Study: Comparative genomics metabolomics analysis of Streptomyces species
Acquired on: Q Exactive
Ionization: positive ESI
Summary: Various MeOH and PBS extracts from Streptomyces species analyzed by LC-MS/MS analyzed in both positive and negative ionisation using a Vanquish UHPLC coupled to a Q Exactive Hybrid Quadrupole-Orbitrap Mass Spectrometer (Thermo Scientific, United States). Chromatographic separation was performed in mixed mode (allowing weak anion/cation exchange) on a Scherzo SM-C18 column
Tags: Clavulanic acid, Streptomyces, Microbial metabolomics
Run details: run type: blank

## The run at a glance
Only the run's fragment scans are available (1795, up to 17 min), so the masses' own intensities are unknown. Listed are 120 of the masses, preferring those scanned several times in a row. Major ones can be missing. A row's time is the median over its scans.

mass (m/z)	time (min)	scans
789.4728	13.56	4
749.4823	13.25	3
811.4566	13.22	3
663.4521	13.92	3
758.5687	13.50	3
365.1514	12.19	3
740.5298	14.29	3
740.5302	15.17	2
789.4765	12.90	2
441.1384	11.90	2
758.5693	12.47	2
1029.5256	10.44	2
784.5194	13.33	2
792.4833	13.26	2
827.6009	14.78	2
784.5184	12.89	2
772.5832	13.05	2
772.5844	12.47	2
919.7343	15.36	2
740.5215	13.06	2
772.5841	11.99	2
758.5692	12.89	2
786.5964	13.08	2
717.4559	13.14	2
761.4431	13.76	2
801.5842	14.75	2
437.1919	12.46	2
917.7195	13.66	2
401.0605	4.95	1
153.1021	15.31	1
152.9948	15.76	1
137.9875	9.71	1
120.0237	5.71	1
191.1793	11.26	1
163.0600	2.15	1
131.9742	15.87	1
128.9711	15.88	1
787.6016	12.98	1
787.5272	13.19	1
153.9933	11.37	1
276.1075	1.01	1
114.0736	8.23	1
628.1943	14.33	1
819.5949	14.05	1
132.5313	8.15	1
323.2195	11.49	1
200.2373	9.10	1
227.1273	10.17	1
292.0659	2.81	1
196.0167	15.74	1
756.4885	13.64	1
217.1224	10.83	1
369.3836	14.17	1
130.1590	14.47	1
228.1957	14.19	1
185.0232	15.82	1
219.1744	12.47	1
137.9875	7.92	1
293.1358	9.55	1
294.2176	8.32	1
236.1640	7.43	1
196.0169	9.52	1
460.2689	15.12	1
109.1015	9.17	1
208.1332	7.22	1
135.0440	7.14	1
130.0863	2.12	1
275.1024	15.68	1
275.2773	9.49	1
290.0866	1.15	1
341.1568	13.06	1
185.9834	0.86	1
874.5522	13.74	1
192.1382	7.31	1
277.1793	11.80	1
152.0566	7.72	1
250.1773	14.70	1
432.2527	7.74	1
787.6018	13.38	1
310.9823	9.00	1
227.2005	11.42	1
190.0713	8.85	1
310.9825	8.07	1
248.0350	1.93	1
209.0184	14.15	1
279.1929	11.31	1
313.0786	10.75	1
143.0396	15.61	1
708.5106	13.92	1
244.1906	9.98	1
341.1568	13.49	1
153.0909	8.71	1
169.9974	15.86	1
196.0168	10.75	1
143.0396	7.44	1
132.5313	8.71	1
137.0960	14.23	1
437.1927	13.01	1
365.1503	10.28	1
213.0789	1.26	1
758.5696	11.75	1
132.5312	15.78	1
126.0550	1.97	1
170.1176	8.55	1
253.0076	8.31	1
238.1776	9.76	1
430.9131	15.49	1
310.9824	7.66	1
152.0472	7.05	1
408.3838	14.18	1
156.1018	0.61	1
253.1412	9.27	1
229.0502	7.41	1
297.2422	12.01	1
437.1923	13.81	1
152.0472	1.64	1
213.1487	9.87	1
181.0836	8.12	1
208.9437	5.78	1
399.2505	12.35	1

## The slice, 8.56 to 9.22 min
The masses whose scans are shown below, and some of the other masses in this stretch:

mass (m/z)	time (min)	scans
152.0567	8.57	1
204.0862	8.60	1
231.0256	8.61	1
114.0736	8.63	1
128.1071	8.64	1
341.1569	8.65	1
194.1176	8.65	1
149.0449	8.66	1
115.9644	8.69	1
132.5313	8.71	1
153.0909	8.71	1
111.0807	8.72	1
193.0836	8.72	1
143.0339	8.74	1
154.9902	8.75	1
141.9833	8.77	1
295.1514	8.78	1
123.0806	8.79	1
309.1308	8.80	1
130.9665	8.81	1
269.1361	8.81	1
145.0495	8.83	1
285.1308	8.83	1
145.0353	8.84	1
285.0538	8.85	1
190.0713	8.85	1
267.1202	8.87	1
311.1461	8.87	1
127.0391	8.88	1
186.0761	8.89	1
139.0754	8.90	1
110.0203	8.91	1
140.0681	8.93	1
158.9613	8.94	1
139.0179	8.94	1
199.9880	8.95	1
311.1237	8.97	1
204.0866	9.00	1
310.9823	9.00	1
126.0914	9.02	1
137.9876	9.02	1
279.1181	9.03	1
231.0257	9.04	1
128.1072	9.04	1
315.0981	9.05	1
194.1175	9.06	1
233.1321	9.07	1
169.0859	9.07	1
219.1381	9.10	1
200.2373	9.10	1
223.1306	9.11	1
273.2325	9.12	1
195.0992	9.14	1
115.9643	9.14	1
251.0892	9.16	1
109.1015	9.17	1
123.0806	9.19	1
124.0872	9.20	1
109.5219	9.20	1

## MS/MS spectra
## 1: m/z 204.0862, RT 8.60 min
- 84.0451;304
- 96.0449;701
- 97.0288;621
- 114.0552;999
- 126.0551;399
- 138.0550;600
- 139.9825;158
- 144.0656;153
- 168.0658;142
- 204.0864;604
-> Composition C8H14NO5+; not identified further. Class: Organooxygen compounds.
Annotated peaks:
- 84.0451 = C4H6NO+
- 96.0449 = C5H6NO+
- 97.0288 = C5H5O2+
- 114.0552 = C5H8NO2+
- 126.0551 = C6H8NO2+
- 138.0550 = C7H8NO2+
- 144.0656 = C6H10NO3+
- 168.0658 = C8H10NO3+
- 204.0864 = precursor

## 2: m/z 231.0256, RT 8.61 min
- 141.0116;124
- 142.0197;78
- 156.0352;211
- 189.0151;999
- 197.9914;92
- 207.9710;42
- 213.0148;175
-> Tentative composition C8H11N2O2S2+.
Annotated peaks:
- 141.0116 = C5H5N2OS+
- 156.0352 = C6H8N2OS+•
- 189.0151 = C6H9N2OS2+

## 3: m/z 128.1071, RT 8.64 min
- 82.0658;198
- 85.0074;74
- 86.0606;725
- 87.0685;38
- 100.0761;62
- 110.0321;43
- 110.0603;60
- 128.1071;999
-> Composition C7H14NO+; not identified further.
Annotated peaks:
- 82.0658 = C5H8N+
- 86.0606 = C4H8NO+
- 100.0761 = C5H10NO+
- 128.1071 = precursor

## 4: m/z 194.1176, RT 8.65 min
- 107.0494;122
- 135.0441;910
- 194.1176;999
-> Composition C11H16NO2+; not identified further.
Annotated peaks:
- 107.0494 = C7H7O+
- 135.0441 = C8H7O2+
- 194.1176 = precursor

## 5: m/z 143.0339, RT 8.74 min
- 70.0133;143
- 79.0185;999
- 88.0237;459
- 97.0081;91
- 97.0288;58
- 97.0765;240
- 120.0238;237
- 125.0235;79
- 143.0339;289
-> Ion C6H7O4+, likely [M+H]+ of C6H6O4; structure open.

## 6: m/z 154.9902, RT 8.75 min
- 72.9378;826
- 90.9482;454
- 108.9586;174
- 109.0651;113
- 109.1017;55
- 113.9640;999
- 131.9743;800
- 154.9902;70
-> Reads as inorganic or metal-containing ion.

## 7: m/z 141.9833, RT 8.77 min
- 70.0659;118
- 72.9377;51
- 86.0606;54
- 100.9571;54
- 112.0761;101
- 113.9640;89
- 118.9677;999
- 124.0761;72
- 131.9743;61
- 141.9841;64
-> Likely chromium adduct ion: CrC2H6N2O2+.

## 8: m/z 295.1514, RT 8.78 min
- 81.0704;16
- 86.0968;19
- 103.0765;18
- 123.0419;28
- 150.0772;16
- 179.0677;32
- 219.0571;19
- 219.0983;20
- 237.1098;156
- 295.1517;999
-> By mass alone: 86.0968 C5H12N+, 81.0704 C6H9+.

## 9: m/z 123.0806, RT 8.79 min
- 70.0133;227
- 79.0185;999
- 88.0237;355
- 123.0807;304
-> Ion C8H11O+, likely [M+H]+ of C8H10O; structure open.
Annotated peaks:
- 79.0185 = C5H3O+
- 123.0807 = precursor

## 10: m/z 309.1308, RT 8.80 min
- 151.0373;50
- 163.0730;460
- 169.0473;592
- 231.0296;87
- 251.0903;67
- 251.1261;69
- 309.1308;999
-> Ion C14H22NaO6+, likely [M+Na]+ of C14H22O6; structure open.
Annotated peaks:
- 151.0373 = C6H8NaO3+
- 163.0730 = C8H12NaO2+
- 169.0473 = C6H10NaO4+
- 251.0903 = C11H16NaO5+
- 251.1261 = C12H20NaO4+
- 309.1308 = precursor

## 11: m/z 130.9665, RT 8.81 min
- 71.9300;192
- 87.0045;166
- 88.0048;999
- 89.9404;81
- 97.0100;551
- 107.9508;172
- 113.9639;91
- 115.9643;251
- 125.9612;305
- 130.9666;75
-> Likely iron adduct ion: FeC2H5NO2+. This scan alone may not settle the call.

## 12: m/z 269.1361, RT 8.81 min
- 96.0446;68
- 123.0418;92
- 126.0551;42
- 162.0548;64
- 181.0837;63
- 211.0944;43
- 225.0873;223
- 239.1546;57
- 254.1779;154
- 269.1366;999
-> By mass alone: 96.0446 C5H6NO+.

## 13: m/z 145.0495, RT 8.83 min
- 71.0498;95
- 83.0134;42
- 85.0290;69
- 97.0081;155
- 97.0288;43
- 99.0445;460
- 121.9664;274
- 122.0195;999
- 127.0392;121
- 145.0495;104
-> Composition C6H9O4+; not identified further. Much of the strong signal is not assigned to this ion.

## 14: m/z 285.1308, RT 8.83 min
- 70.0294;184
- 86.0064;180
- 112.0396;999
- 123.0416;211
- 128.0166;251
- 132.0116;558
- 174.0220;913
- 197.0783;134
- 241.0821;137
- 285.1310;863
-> Tentative composition C12H22NaO6+. This scan alone may not settle the call.

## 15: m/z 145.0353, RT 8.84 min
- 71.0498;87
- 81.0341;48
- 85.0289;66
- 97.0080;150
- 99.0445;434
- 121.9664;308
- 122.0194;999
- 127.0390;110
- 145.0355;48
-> Unassigned.

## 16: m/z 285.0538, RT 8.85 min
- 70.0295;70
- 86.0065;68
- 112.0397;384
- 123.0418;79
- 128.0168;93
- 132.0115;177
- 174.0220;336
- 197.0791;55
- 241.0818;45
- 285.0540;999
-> Candidate ion formulas, none certain: C11H13N2O5S+, score 0.71. Top candidate: [M+H]+ of C11H12N2O5S. Assuming C11H13N2O5S+: peaks explained: 174.0220 C6H8NO3S+, 132.0115 C4H6NO2S+, 128.0168 C5H6NOS+, 112.0397 C5H6NO2+, 86.0065 C3H4NS+, 70.0295 C3H4NO+.

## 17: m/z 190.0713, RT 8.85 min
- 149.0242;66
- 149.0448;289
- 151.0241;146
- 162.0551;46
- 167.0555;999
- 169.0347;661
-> Reads as siloxane background ion.

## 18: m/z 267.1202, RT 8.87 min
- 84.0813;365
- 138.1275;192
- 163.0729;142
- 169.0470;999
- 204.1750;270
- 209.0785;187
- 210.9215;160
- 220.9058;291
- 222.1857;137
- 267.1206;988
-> By mass alone: 84.0813 C5H10N+. Possible markers: 84.0813 (lysine or pipecolate immonium).

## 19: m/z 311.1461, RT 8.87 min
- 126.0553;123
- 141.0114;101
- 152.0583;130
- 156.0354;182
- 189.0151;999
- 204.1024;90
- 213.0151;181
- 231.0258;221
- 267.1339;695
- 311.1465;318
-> Tentative composition C14H24NaO6+. This scan alone may not settle the call. Much of the strong signal is not assigned to this ion.

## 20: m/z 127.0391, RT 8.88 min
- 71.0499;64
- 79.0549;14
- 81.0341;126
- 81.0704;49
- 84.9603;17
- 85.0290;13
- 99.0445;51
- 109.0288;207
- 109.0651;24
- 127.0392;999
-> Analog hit: 3,4-dihydroxyphenylglycol | OCC(O)c1ccc(O)c(O)c1 | [M+H-H2O]+ | delta -26.0157 | -C2H2. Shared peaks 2, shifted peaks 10. Ion formula C6H7O3+. Treat the relationship as a lead only.
Annotated peaks:
- 71.0499 = C4H7O+
- 81.0341 = C5H5O+
- 85.0290 = C4H5O2+
- 99.0445 = C5H7O2+
- 109.0288 = C6H5O2+
- 127.0392 = precursor

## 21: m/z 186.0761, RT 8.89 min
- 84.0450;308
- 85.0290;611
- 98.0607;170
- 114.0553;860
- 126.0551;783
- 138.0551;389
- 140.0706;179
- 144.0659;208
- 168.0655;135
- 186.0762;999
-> Composition C8H12NO4+; not identified further.
Annotated peaks:
- 84.0450 = C4H6NO+
- 85.0290 = C4H5O2+
- 98.0607 = C5H8NO+
- 114.0553 = C5H8NO2+
- 126.0551 = C6H8NO2+
- 138.0551 = C7H8NO2+
- 140.0706 = C7H10NO2+
- 144.0659 = C6H10NO3+
- 168.0655 = C8H10NO3+
- 186.0762 = precursor

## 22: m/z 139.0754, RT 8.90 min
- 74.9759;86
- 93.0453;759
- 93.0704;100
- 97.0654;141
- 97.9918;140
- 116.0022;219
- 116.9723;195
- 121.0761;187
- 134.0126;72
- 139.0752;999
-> Tentative composition C8H11O2+.

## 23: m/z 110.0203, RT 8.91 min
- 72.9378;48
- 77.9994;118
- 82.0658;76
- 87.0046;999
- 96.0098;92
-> Reads as inorganic or metal-containing ion. This scan alone may not settle the call.

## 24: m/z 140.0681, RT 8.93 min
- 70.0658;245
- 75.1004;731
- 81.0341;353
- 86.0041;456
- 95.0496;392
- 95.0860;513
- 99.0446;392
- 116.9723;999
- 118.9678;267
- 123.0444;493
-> By mass alone: 70.0658 C4H8N+. Possible markers: 70.0658 (proline immonium).

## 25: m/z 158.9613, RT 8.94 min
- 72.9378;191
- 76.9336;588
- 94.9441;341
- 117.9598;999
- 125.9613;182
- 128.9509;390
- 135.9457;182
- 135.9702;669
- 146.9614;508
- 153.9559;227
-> Reads as salt cluster ion.

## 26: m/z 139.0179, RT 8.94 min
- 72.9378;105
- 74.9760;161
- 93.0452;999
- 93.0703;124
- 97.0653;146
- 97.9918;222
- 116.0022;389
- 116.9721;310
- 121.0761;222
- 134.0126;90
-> Unassigned.

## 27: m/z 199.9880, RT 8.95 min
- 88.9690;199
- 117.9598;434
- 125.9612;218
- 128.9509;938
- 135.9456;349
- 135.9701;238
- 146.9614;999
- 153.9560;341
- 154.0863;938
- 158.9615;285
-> Reads as inorganic or metal-containing ion.

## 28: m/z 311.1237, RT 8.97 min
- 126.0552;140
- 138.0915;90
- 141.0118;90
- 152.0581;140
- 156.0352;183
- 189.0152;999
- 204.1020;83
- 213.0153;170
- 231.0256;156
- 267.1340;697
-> Candidate ion formulas, none certain: C14H19N2O6+, score 0.55. Top candidate: [M+H]+ of C14H18N2O6. Assuming C14H19N2O6+: assigned ions: 267.1340 C13H19N2O4+, 213.0153 C7H5N2O6+, 204.1020 C12H14NO2+, 189.0152 C5H5N2O6+, 138.0915 C8H12NO+, 126.0552 C6H8NO2+. Precursor loses CO2 to 267.1340.

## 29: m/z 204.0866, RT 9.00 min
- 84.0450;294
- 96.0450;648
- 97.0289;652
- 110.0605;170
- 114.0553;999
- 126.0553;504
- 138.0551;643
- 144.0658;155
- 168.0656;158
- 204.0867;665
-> Composition C8H14NO5+; not identified further. Class: Organooxygen compounds.
Annotated peaks:
- 84.0450 = C4H6NO+
- 96.0450 = C5H6NO+
- 97.0289 = C5H5O2+
- 110.0605 = C6H8NO+
- 114.0553 = C5H8NO2+
- 126.0553 = C6H8NO2+
- 138.0551 = C7H8NO2+
- 144.0658 = C6H10NO3+
- 168.0656 = C8H10NO3+
- 204.0867 = precursor

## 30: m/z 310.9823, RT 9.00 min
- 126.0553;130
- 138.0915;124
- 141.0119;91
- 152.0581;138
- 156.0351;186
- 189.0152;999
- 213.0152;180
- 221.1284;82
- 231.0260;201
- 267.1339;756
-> Precursor loses SO3 to 231.0260.

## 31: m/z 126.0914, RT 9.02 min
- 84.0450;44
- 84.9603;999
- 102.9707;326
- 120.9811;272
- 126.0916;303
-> Composition C7H12NO+; not identified further. Another ion of the same compound would help confirm this. Much of the strong signal is not assigned to this ion.

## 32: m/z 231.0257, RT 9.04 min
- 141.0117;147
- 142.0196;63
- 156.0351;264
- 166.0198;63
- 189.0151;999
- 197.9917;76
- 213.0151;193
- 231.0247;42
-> Tentative composition C8H11N2O2S2+.
Annotated peaks:
- 141.0117 = C5H5N2OS+
- 156.0351 = C6H8N2OS+•
- 189.0151 = C6H9N2OS2+
- 213.0151 = C8H9N2OS2+
- 231.0247 = precursor

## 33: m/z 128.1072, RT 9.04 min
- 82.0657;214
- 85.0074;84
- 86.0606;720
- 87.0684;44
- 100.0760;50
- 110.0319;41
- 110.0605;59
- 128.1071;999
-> Composition C7H14NO+; not identified further.
Annotated peaks:
- 82.0657 = C5H8N+
- 86.0606 = C4H8NO+
- 100.0760 = C5H10NO+
- 128.1071 = precursor

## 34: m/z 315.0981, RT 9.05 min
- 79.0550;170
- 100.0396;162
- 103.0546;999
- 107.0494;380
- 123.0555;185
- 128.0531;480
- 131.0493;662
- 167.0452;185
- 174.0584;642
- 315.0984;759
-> Candidate ion formulas, none certain: C11H20N2NaO5S+, score 0.09. By mass alone: 167.0452 C7H7N2O3+, 123.0555 C6H7N2O+, 107.0494 C7H7O+, 103.0546 C8H7+, 100.0396 C4H6NO2+, 79.0550 C6H7+.

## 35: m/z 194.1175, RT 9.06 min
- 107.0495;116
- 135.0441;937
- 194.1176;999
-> Composition C11H16NO2+; not identified further.
Annotated peaks:
- 107.0495 = C7H7O+
- 135.0441 = C8H7O2+
- 194.1176 = precursor

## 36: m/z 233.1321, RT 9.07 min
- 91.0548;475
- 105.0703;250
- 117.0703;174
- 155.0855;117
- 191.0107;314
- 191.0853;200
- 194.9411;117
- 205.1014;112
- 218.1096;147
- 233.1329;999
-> Precursor loses C2H4 to 205.1014, C3H6 to 191.0853, C6H6 to 155.0855. By mass alone: 155.0855 C12H11+, 117.0703 C9H9+, 105.0703 C8H9+, 91.0548 C7H7+. Possible markers: 91.0548 (benzyl or tropylium).

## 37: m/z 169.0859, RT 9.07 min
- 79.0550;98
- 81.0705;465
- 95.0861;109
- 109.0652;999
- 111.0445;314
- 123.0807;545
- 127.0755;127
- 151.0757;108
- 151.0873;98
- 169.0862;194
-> Ion C9H13O3+, likely [M+H]+ of C9H12O3; structure open.
Structure candidates for C9H12O3 [M+H]+, most likely first:
- 3-methyl-2-(3-oxobutyl)-2H-furan-5-one, CC(=O)CCC1OC(=O)C=C1C 0.40
- 3,5-dimethyl-5-(2-oxopropyl)furan-2-one, CC(=O)CC1(C)C=C(C)C(=O)O1 0.10
- CC(=O)CCC1=C(C)COC1=O (in silico) 0.05
- other 0.45
Annotated peaks:
- 79.0550 = C6H7+
- 81.0705 = C6H9+
- 95.0861 = C7H11+
- 109.0652 = C7H9O+
- 111.0445 = C6H7O2+
- 123.0807 = C8H11O+
- 127.0755 = C7H11O2+
- 151.0757 = C9H11O2+
- 169.0862 = precursor

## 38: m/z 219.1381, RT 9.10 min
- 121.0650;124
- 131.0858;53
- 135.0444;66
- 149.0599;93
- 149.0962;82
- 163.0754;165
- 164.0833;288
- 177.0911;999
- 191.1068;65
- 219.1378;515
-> Composition C14H19O2+; not identified further.
Structure candidates for C14H18O2 [M+H]+, most likely first:
- 2,2,7,7-tetramethyl-3,6-dihydrofuro[3,2-g][1]benzofuran, CC1(C)Cc2ccc3c(c2O1)OC(C)(C)C3 0.12
- 3,8-dimethyl-2,3,4,7,8,9-hexahydropyrano[2,3-g]chromene, CC1COc2cc3c(cc2C1)OCC(C)C3 0.05
- 2,2-dimethyl-7-(2-methylprop-2-enoxy)-3H-1-benzofuran, C=C(C)COc1cccc2c1OC(C)(C)C2 0.04
- other 0.79
Annotated peaks:
- 121.0650 = C8H9O+
- 131.0858 = C10H11+
- 135.0444 = C8H7O2+
- 149.0599 = C9H9O2+
- 149.0962 = C10H13O+
- 163.0754 = C10H11O2+
- 164.0833 = C10H12O2+•
- 177.0911 = C11H13O2+
- 191.1068 = C12H15O2+
- 219.1378 = precursor

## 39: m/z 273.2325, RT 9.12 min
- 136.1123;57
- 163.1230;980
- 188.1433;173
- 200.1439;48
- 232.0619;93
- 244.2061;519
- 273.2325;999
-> Composition C18H29N2+; not identified further.
Annotated peaks:
- 136.1123 = C9H14N+
- 163.1230 = C10H15N2+
- 188.1433 = C13H18N+
- 200.1439 = C14H18N+
- 244.2061 = C17H26N+
- 273.2325 = precursor

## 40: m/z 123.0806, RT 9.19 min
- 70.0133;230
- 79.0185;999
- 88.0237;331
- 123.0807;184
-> Ion C8H11O+, likely [M+H]+ of C8H10O; structure open.
Annotated peaks:
- 79.0185 = C5H3O+
- 123.0807 = precursor

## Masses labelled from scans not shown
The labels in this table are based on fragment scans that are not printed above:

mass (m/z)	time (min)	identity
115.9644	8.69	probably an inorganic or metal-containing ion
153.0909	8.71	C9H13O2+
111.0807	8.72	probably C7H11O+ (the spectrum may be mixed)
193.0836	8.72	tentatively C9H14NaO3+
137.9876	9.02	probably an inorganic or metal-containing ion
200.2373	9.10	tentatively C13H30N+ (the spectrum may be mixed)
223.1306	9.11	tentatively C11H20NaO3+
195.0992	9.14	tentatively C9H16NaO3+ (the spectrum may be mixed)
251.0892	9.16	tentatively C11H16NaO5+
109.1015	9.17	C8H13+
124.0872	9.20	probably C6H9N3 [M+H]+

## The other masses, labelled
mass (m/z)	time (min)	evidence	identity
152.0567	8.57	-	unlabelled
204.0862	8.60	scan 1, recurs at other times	C8H14NO5+ (perhaps background, or a peak's tail)
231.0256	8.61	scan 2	tentatively C8H11N2O2S2+
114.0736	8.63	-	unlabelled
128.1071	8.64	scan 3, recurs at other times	C7H14NO+ (perhaps background, or a peak's tail)
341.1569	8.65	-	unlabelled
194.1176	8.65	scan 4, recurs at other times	C11H16NO2+ (perhaps background, or a peak's tail)
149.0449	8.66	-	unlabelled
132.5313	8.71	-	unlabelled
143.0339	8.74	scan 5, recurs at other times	probably C6H6O4 [M+H]+ (perhaps background, or a peak's tail)
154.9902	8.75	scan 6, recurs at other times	probably an inorganic or metal-containing ion (perhaps background, or a peak's tail)
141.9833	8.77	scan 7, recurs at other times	probably a chromium adduct ion (perhaps background, or a peak's tail)
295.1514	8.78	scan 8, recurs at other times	unlabelled (perhaps background, or a peak's tail)
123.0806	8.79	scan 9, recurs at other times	probably C8H10O [M+H]+ (perhaps background, or a peak's tail)
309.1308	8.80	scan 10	probably C14H22O6 [M+Na]+
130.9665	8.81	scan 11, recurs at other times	probably an iron adduct ion (perhaps background, or a peak's tail)
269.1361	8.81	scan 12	unlabelled
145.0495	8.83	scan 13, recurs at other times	probably C6H9O4+ (the spectrum may be mixed) (perhaps background, or a peak's tail)
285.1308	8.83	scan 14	tentatively C12H22NaO6+
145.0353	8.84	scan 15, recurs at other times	unlabelled (perhaps background, or a peak's tail)
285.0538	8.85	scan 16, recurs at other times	unlabelled (perhaps background, or a peak's tail)
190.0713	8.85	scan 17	probably a siloxane background ion
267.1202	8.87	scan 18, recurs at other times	unlabelled (perhaps background, or a peak's tail)
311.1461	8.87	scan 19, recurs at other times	tentatively C14H24NaO6+ (the spectrum may be mixed) (perhaps background, or a peak's tail)
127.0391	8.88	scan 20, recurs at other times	C6H7O3+ (perhaps background, or a peak's tail)
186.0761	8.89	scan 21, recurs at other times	C8H12NO4+ (perhaps background, or a peak's tail)
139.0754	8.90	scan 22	tentatively C8H11O2+
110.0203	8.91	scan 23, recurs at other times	probably an inorganic or metal-containing ion (perhaps background, or a peak's tail)
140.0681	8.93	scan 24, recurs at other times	unlabelled (perhaps background, or a peak's tail)
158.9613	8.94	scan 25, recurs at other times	probably a salt cluster ion (perhaps background, or a peak's tail)
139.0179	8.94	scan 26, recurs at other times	unlabelled (perhaps background, or a peak's tail)
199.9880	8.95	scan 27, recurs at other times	probably an inorganic or metal-containing ion (perhaps background, or a peak's tail)
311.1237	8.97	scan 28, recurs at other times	unlabelled (perhaps background, or a peak's tail)
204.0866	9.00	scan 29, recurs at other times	C8H14NO5+ (perhaps background, or a peak's tail)
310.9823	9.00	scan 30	unlabelled
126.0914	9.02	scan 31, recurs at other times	probably C7H12NO+ (the spectrum may be mixed) (perhaps background, or a peak's tail)
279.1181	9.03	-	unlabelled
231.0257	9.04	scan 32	tentatively C8H11N2O2S2+
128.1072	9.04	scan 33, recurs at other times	C7H14NO+ (perhaps background, or a peak's tail)
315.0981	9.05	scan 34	unlabelled
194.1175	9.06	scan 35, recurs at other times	C11H16NO2+ (perhaps background, or a peak's tail)
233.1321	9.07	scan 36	unlabelled
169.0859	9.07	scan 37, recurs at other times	probably C9H12O3 [M+H]+ (perhaps background, or a peak's tail)
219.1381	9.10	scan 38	C14H19O2+
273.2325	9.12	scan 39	C18H29N2+
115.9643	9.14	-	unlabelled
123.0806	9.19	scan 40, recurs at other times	probably C8H10O [M+H]+ (perhaps background, or a peak's tail)
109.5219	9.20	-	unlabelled